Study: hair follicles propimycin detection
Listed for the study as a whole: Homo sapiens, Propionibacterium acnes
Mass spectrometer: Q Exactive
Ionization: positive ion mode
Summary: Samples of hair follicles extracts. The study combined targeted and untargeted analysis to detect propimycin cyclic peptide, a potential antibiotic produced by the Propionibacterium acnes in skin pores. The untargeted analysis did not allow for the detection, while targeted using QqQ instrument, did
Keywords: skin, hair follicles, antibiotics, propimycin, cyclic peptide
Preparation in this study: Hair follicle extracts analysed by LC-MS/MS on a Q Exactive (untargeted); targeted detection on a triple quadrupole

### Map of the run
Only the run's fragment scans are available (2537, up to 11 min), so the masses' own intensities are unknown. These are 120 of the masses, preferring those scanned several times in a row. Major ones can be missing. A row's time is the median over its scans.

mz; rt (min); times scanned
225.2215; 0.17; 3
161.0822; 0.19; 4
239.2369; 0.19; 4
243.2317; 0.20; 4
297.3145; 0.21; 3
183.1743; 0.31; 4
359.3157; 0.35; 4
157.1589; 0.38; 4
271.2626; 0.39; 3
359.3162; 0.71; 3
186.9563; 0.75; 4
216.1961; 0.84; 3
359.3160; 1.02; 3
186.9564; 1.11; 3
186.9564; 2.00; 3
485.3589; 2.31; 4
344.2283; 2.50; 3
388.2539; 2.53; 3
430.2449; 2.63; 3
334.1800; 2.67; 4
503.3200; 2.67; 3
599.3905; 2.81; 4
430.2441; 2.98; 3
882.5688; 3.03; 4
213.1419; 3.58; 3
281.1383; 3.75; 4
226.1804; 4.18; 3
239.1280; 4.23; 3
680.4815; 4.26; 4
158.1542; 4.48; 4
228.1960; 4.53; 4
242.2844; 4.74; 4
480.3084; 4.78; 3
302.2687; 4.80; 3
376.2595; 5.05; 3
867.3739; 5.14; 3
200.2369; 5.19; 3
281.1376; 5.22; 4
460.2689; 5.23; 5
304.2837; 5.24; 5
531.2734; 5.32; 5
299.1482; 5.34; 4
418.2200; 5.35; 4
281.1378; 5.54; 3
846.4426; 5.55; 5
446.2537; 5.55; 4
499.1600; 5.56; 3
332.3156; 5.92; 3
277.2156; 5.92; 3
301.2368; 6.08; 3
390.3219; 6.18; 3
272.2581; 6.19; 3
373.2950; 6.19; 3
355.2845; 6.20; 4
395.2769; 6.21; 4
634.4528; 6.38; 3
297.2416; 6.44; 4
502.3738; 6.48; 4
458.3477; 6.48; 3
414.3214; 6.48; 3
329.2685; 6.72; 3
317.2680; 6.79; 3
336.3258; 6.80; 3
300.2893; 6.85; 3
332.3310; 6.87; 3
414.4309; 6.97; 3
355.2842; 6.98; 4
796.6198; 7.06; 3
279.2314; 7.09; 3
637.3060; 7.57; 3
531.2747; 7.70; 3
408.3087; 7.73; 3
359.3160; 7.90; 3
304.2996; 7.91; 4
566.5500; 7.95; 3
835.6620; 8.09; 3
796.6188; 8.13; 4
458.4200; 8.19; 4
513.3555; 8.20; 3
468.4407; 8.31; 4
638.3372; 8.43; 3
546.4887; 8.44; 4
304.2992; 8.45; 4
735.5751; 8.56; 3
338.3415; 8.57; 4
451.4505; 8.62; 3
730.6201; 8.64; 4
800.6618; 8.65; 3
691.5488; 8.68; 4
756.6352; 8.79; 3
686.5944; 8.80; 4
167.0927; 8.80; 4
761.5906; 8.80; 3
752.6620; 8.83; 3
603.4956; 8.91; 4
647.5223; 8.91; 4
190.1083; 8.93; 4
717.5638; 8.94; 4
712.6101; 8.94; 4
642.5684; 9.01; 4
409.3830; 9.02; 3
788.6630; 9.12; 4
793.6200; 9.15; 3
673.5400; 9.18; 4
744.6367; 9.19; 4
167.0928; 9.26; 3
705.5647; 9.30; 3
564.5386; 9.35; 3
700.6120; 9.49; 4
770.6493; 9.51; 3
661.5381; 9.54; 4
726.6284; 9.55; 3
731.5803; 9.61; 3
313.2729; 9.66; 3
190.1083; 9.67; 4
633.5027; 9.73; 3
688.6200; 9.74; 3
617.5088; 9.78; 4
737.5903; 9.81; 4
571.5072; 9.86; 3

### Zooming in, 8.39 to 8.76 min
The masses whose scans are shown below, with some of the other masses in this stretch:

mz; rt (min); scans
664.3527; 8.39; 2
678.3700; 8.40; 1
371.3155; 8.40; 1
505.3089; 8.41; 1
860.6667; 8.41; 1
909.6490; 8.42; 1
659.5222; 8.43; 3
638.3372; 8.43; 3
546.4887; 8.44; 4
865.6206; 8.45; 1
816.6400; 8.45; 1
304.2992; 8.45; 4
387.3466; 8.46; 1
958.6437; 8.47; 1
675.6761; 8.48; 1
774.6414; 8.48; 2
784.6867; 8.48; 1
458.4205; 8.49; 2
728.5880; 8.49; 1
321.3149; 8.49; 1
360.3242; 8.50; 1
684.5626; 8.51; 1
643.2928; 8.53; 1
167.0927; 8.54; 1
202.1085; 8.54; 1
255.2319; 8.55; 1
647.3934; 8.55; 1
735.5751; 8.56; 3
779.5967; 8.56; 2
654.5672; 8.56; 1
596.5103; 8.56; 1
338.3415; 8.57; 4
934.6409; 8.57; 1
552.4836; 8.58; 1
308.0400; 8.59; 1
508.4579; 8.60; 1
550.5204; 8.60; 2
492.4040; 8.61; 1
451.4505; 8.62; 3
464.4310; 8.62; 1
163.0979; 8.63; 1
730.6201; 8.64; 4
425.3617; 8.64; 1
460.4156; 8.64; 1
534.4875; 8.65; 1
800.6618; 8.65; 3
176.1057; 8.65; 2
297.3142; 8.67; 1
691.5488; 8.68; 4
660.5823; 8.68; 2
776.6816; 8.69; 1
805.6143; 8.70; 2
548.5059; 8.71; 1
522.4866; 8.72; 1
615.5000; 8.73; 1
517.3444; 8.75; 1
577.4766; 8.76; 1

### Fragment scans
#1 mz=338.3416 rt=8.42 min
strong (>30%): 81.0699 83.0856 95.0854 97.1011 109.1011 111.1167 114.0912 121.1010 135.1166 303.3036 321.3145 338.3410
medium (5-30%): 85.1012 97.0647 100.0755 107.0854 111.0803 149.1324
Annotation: Ion formula C22H44NO+; adduct and structure open. Estimated probability 1.00. Class: Fatty Acyls.
Peaks:
- 81.0699: C6H9+
- 83.0856: C6H11+
- 85.1012: C6H13+
- 95.0854: C7H11+
- 97.0647: C6H9O+
- 97.1011: C7H13+
- 100.0755: C5H10NO+
- 107.0854: C8H11+
- 109.1011: C8H13+
- 111.0803: C7H11O+
- 111.1167: C8H15+
- 114.0912: C6H12NO+
- 149.1324: C11H17+
- 303.3036: C22H39+ loss of H2O + NH3
- 321.3145: C22H41O+ loss of NH3
- 338.3410: precursor

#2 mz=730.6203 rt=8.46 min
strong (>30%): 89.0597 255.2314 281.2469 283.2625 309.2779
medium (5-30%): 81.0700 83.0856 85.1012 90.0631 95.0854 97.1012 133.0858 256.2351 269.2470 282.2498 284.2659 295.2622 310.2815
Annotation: Low-mass fragments fit 97.1012 C7H13+, 95.0854 C7H11+, 89.0597 C4H9O2+, 85.1012 C6H13+, 83.0856 C6H11+, 81.0700 C6H9+. Often a marker: 89.0597 (polyethylene glycol unit); isomers are possible.

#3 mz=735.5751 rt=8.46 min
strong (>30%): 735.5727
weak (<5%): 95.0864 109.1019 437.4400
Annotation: Tentative composition C42H80NaO8+. Estimated probability 0.50.
Peaks:
- 95.0864: C7H11+
- 109.1019: C8H13+
- 735.5727: precursor

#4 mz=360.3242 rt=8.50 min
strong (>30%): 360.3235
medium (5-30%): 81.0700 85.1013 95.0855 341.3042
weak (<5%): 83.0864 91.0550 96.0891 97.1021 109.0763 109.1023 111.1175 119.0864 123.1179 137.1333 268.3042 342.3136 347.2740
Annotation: A weak lead: FA 22:1 amide, C22H43NO, [M+Na]+. Another ion of the same compound would help confirm this. Estimated probability 0.91.
Peaks:
- 81.0700: C6H9+
- 83.0864: C6H11+
- 85.1013: C6H13+
- 91.0550: C7H7+
- 95.0855: C7H11+
- 97.1021: C7H13+
- 111.1175: C8H15+
- 119.0864: C9H11+
- 137.1333: C10H17+
- 342.3136: C22H41NNa+ loss of H2O
- 360.3235: precursor

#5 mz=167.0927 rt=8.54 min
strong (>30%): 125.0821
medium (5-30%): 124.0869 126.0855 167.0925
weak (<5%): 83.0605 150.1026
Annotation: C7H11N4O+; most likely C7H10N4O as [M+H]+. No structure assigned. Estimated probability 0.95. Class: Organonitrogen compounds.
Peaks:
- 124.0869: C6H10N3+ loss of HNCO
- 125.0821: C5H9N4+ loss of C2H2O
- 167.0925: precursor
Candidates for C7H10N4O [M+H]+, with the chance of each:
- CC(=O)Nc1nc(C)nc(C)n1 (in silico) 0.06
- CC(=O)Nc1nnc(C)c(C)n1 (in silico) 0.05
- N-[6-(methylamino)pyrimidin-4-yl]acetamide, CNc1cc(NC(C)=O)ncn1 0.04
- none of these 0.85

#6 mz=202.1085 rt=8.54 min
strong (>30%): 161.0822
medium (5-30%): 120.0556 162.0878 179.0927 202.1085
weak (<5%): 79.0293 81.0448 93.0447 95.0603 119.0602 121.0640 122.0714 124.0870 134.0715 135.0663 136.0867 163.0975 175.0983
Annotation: Ion formula C10H12N5+; adduct and structure open. Estimated probability 0.99.
Peaks:
- 93.0447: C5H5N2+
- 120.0556: C6H6N3+ loss of C4H6N2
- 134.0715: C7H8N3+ loss of C3H4N2
- 161.0822: C8H9N4+ loss of C2H3N
- 202.1085: precursor

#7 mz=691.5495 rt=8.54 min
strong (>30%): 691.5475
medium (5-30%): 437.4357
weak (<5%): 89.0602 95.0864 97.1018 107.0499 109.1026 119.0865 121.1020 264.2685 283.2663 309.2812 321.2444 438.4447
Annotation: Low-mass fragments fit 107.0499 C7H7O+, 97.1018 C7H13+, 95.0864 C7H11+, 89.0602 C4H9O2+.

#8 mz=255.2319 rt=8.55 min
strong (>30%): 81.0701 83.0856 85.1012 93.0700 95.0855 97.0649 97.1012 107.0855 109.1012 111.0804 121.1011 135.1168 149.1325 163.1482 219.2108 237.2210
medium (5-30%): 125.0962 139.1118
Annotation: Ion formula C16H31O2+; adduct and structure open. Estimated probability 1.00. Class: Fatty Acyls. Possibly formed in the source.
Peaks:
- 81.0701: C6H9+
- 83.0856: C6H11+
- 85.1012: C6H13+
- 93.0700: C7H9+
- 95.0855: C7H11+
- 97.0649: C6H9O+
- 97.1012: C7H13+
- 107.0855: C8H11+
- 109.1012: C8H13+
- 111.0804: C7H11O+
- 125.0962: C8H13O+
- 139.1118: C9H15O+
- 219.2108: C16H27+ loss of 2 H2O
- 237.2210: C16H29O+ loss of H2O

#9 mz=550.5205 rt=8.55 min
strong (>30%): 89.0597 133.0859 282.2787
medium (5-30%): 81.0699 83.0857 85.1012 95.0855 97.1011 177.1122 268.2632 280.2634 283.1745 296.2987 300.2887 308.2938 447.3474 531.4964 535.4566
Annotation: Low-mass fragments fit 97.1011 C7H13+, 95.0855 C7H11+, 89.0597 C4H9O2+, 85.1012 C6H13+, 83.0857 C6H11+, 81.0699 C6H9+. Often a marker: 89.0597 (polyethylene glycol unit); isomers are possible.

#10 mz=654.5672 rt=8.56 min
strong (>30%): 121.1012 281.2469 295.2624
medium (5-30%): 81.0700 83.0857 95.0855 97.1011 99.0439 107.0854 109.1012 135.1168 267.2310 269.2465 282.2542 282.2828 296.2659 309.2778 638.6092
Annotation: Tentative composition C39H76NO6+.
Peaks:
- 81.0700: C6H9+
- 83.0857: C6H11+
- 95.0855: C7H11+
- 97.1011: C7H13+
- 99.0439: C5H7O2+
- 107.0854: C8H11+
- 109.1012: C8H13+
- 267.2310: C17H31O2+
- 269.2465: C17H33O2+
- 281.2469: C18H33O2+
- 295.2624: C19H35O2+
- 309.2778: C20H37O2+

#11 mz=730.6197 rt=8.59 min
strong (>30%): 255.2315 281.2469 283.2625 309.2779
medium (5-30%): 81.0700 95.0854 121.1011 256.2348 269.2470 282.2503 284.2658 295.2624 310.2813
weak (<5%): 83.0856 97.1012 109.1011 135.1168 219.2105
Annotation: Tentative formulas, best first: C42H84NO8+ 0.62. Top candidate: [M+H]+ of C42H83NO8. If C42H84NO8+: fragment formulas: 309.2779 C20H37O2+, 295.2624 C19H35O2+, 283.2625 C18H35O2+, 281.2469 C18H33O2+, 269.2470 C17H33O2+, 255.2315 C16H31O2+, 95.0854 C7H11+, 83.0856 C6H11+, 81.0700 C6H9+.

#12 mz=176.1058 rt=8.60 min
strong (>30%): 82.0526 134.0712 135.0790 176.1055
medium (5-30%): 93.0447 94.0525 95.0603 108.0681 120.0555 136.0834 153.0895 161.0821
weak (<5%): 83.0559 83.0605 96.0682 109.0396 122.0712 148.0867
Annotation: Tentative composition C11H14NO+. This spectrum alone may not be enough to confirm it.

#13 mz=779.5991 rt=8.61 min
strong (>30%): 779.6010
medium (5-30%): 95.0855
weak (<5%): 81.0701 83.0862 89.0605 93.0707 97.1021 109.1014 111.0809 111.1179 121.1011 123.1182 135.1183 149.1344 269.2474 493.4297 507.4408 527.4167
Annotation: Low-mass fragments fit 111.0809 C7H11O+, 109.1014 C8H13+, 97.1021 C7H13+, 95.0855 C7H11+, 93.0707 C7H9+, 89.0605 C4H9O2+, 83.0862 C6H11+, 81.0701 C6H9+. Often a marker: 89.0605 (polyethylene glycol unit); isomers are possible.

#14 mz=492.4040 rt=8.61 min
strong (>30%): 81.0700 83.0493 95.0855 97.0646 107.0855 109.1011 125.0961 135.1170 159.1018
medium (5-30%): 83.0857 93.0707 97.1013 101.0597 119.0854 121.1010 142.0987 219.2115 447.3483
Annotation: C30H54NO4+; most likely C30H50O4 as [M+NH4]+. No structure assigned. Estimated probability 0.75. Class: Prenol lipids.
Peaks:
- 81.0700: C6H9+
- 83.0493: C5H7O+
- 83.0857: C6H11+
- 93.0707: C7H9+
- 95.0855: C7H11+
- 97.0646: C6H9O+
- 97.1013: C7H13+
- 101.0597: C5H9O2+
- 107.0855: C8H11+
- 109.1011: C8H13+
- 119.0854: C9H11+
- 125.0961: C8H13O+
- 159.1018: C8H15O3+
- 219.2115: C16H27+
- 447.3483: C28H47O4+ loss of C2H7N
Candidates for C30H50O4 [M+NH4]+, with the chance of each:
- eichlerianic acid, C=C(C)C1CCC2(C)C(CCC3C(C4(C)CCC(C(C)(C)O)O4)CCC32C)C1(C)CCC(=O)O 0.34
- CC(C)=CCCC(C)=CCCC(C)=CCCC=C(C)CC=CC1(C)CCC(C(C)(C)OO)OO1 0.05
- C=C(C)C(=O)CCC(C)(O)C1CCC2(C)C1C(O)CC1C3(C)CCC(O)C(C)(C)C3CCC12C 0.05
- none of these 0.56

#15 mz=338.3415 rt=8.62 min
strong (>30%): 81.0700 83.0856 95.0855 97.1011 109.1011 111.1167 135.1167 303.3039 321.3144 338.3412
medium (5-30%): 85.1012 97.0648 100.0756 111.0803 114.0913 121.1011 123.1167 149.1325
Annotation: Elutes with scan 4, and the two masses fit one molecule, C22H43NO, as [M+Na]+ there and [M+H]+ here. So this ion is probably C22H44NO+.
Peaks:
- 81.0700: C6H9+
- 83.0856: C6H11+
- 85.1012: C6H13+
- 95.0855: C7H11+
- 97.0648: C6H9O+
- 97.1011: C7H13+
- 100.0756: C5H10NO+
- 109.1011: C8H13+
- 111.0803: C7H11O+
- 111.1167: C8H15+
- 114.0913: C6H12NO+
- 149.1325: C11H17+
- 303.3039: C22H39+ loss of H2O + NH3
- 321.3144: C22H41O+ loss of NH3
- 338.3412: precursor

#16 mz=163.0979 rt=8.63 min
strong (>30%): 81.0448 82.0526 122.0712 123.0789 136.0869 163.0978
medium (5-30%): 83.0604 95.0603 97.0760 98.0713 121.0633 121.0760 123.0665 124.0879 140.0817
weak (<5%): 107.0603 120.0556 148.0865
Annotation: Ion formula C8H11N4+; adduct and structure open. Estimated probability 1.00.
Peaks:
- 81.0448: C4H5N2+ loss of C4H6N2
- 83.0604: C4H7N2+ loss of C4H4N2
- 95.0603: C5H7N2+ loss of C3H4N2
- 97.0760: C5H9N2+ loss of C3H2N2
- 98.0713: C4H8N3+ loss of C4H3N
- 107.0603: C6H7N2+ loss of C2H4N2
- 121.0760: C7H9N2+ loss of CH2N2
- 122.0712: C6H8N3+ loss of C2H3N
- 123.0665: C5H7N4+ loss of C3H4
- 123.0789: C6H9N3+•
- 124.0879: C6H10N3+ loss of C2HN
- 136.0869: C7H10N3+ loss of HCN
- 163.0978: precursor

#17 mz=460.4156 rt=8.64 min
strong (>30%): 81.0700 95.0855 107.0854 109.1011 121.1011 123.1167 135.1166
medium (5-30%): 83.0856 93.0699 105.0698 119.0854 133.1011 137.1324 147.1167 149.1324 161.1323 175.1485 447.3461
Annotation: C30H54NO2+; most likely C30H50O2 as [M+NH4]+. No structure assigned. Estimated probability 0.94. Class: Prenol lipids.
Peaks:
- 81.0700: C6H9+
- 83.0856: C6H11+
- 93.0699: C7H9+
- 95.0855: C7H11+
- 105.0698: C8H9+
- 107.0854: C8H11+
- 109.1011: C8H13+
- 119.0854: C9H11+
- 133.1011: C10H13+
- 137.1324: C10H17+
- 147.1167: C11H15+
- 149.1324: C11H17+
- 161.1323: C12H17+
- 175.1485: C13H19+
Candidates for C30H50O2 [M+NH4]+, with the chance of each:
- diepoxysqualene, CC(=CCCC=C(C)CCC=C(C)CCC1OC1(C)C)CCC=C(C)CCC1OC1(C)C 0.20
- CC(=CCCC=C(C)CCC1OC1(C)C)CCC=C(C)CCC=C(C)CCC1OC1(C)C 0.03
- none of these 0.77

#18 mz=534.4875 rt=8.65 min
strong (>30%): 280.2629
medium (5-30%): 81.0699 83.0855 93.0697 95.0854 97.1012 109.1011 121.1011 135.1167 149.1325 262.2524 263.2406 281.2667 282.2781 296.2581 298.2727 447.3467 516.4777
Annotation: Ion formula C34H64NO3+; adduct and structure open. Estimated probability 0.97.
Peaks:
- 81.0699: C6H9+
- 83.0855: C6H11+
- 93.0697: C7H9+
- 95.0854: C7H11+
- 97.1012: C7H13+
- 109.1011: C8H13+
- 149.1325: C11H17+
- 262.2524: C18H32N+
- 280.2629: C18H34NO+
- 282.2781: C18H36NO+
- 296.2581: C18H34NO2+
- 298.2727: C18H36NO2+
- 516.4777: C34H62NO2+ loss of H2O

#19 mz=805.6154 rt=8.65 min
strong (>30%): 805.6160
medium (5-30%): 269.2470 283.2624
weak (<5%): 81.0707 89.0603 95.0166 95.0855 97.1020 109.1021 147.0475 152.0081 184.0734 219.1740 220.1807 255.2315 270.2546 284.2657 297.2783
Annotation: Low-mass fragments fit 109.1021 C8H13+, 95.0855 C7H11+, 89.0603 C4H9O2+, 81.0707 C6H9+.

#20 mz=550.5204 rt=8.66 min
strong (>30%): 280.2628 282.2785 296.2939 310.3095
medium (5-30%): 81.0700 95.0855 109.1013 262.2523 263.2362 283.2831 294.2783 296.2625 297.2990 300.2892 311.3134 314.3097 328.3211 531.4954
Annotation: Tentative formulas, best first: C35H68NO3+ 0.61. Top candidate: [M+H]+ of C35H67NO3. If C35H68NO3+: assigned product ions: 328.3211 C20H42NO2+, 310.3095 C20H40NO+, 300.2892 C18H38NO2+, 296.2939 C19H38NO+, 294.2783 C19H36NO+, 282.2785 C18H36NO+, 280.2628 C18H34NO+, 263.2362 C18H31O+, 262.2523 C18H32N+, 109.1013 C8H13+, 95.0855 C7H11+, 81.0700 C6H9+.

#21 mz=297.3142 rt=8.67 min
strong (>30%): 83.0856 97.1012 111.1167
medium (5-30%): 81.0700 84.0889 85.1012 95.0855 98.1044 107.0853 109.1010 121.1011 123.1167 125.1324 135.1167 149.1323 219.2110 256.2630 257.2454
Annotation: Tentative composition C20H41O+. Estimated probability 0.78.
Peaks:
- 81.0700: C6H9+
- 83.0856: C6H11+
- 85.1012: C6H13+
- 95.0855: C7H11+
- 97.1012: C7H13+
- 109.1010: C8H13+
- 111.1167: C8H15+
- 125.1324: C9H17+

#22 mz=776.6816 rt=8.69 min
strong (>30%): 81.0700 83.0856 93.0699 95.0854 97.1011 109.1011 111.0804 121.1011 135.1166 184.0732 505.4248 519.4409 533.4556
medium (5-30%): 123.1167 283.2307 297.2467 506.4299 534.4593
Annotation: Low-mass fragments fit 109.1011 C8H13+, 97.1011 C7H13+, 95.0854 C7H11+, 93.0699 C7H9+, 83.0856 C6H11+, 81.0700 C6H9+.

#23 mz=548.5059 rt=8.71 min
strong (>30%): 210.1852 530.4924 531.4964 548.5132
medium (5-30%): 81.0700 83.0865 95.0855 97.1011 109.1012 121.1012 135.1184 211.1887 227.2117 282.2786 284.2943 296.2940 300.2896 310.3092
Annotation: Low-mass fragments fit 109.1012 C8H13+, 97.1011 C7H13+, 95.0855 C7H11+, 83.0865 C6H11+, 81.0700 C6H9+.

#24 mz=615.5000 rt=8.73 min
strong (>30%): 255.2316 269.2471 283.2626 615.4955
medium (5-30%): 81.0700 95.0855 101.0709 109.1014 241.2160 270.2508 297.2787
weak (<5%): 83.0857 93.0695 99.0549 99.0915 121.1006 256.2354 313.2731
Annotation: Tentative composition C39H67O5+. Estimated probability 0.53.
Peaks:
- 81.0700: C6H9+
- 83.0857: C6H11+
- 95.0855: C7H11+
- 109.1014: C8H13+
- 241.2160: C15H29O2+
- 255.2316: C16H31O2+
- 269.2471: C17H33O2+
- 283.2626: C18H35O2+
- 297.2787: C19H37O2+
- 615.4955: precursor

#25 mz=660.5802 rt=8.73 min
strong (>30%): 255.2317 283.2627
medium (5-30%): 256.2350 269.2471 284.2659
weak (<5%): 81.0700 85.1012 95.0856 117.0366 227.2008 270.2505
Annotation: Tentative formulas, best first: C38H78NO7+ 0.19.

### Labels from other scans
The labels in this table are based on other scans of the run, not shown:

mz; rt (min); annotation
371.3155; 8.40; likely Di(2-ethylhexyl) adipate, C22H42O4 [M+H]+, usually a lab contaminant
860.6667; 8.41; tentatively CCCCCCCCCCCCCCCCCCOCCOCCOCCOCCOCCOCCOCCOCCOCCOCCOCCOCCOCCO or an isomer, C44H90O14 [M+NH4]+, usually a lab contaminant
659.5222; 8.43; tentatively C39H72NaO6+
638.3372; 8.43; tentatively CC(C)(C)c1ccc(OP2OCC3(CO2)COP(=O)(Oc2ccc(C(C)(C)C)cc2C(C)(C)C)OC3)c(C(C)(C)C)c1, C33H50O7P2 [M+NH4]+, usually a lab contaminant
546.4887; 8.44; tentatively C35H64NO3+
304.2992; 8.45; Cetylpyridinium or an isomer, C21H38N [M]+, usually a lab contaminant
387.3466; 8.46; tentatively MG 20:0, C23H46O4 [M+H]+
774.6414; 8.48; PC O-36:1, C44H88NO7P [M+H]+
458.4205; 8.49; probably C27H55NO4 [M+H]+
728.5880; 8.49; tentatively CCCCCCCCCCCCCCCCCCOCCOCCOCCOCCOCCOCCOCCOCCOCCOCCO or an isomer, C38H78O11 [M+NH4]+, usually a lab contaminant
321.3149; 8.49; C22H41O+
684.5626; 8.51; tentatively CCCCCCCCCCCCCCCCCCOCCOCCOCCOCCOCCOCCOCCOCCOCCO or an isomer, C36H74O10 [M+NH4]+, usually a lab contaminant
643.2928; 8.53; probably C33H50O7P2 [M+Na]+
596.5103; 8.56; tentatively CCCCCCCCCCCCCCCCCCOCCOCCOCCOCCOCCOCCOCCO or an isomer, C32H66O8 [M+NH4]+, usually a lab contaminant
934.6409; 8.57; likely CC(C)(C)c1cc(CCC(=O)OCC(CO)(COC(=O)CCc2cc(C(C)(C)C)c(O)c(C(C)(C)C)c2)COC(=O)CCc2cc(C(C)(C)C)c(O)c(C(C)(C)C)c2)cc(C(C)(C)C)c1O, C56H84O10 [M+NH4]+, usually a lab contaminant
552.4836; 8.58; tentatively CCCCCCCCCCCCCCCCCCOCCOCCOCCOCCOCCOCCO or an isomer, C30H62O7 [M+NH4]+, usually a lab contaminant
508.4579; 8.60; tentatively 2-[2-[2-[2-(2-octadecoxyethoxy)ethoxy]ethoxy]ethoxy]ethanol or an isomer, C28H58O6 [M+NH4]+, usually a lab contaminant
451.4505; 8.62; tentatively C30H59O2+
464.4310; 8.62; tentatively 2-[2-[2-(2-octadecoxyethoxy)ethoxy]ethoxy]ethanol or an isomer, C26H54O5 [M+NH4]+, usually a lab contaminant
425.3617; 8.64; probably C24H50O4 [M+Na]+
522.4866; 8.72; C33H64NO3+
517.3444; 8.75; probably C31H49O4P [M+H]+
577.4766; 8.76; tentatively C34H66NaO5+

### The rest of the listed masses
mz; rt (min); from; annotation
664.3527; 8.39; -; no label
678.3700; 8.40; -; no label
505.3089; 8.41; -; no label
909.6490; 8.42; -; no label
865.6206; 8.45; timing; probably [M+Na]+ of the molecule that gives 860.6667 (C44H90O14), usually a lab contaminant
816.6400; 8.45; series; likely an ethoxylated polymer, one of a series 44.026 Da apart in neutral mass
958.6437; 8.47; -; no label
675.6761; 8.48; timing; probably [2M+H]+ of the molecule that gives 360.3242 (tentatively FA 22:1 amide), usually a lab contaminant
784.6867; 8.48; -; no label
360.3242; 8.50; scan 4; tentatively FA 22:1 amide, C22H43NO [M+Na]+, usually a lab contaminant
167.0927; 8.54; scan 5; probably C7H10N4O [M+H]+
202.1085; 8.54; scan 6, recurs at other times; C10H12N5+ (perhaps background, or a peak's tail)
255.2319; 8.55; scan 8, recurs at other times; C16H31O2+ (perhaps background, or a peak's tail)
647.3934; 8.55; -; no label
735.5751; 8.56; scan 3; tentatively C42H80NaO8+
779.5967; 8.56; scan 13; no label
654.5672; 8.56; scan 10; tentatively C39H76NO6+
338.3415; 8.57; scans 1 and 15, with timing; probably [M+H]+ of the molecule that gives 360.3242 (tentatively FA 22:1 amide), usually a lab contaminant
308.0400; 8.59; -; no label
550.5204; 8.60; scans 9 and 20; no label
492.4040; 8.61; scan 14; probably C30H50O4 [M+NH4]+
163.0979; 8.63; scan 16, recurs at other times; C8H11N4+ (perhaps background, or a peak's tail)
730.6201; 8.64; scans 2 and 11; no label
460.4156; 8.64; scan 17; probably C30H50O2 [M+NH4]+
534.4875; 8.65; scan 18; C34H64NO3+
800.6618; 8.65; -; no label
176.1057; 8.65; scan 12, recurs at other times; tentatively C11H14NO+ (perhaps background, or a peak's tail)
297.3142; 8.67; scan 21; tentatively C20H41O+
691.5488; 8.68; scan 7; no label
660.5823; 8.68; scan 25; no label
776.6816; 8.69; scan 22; no label
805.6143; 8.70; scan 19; no label
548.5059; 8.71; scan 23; no label
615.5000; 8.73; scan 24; tentatively C39H67O5+

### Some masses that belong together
- At 8.41 min, 2 masses probably come from one molecule, tentatively CCCCCCCCCCCCCCCCCCOCCOCCOCCOCCOCCOCCOCCOCCOCCOCCOCCOCCOCCO or an isomer (C44H90O14), usually a lab contaminant: 860.6667 [M+NH4]+ and 865.6206 [M+Na]+.
- At 8.50 min, 3 masses probably come from one molecule, tentatively FA 22:1 amide (C22H43NO), usually a lab contaminant: 360.3242 [M+Na]+, 338.3415 [M+H]+ and 675.6761 [2M+H]+.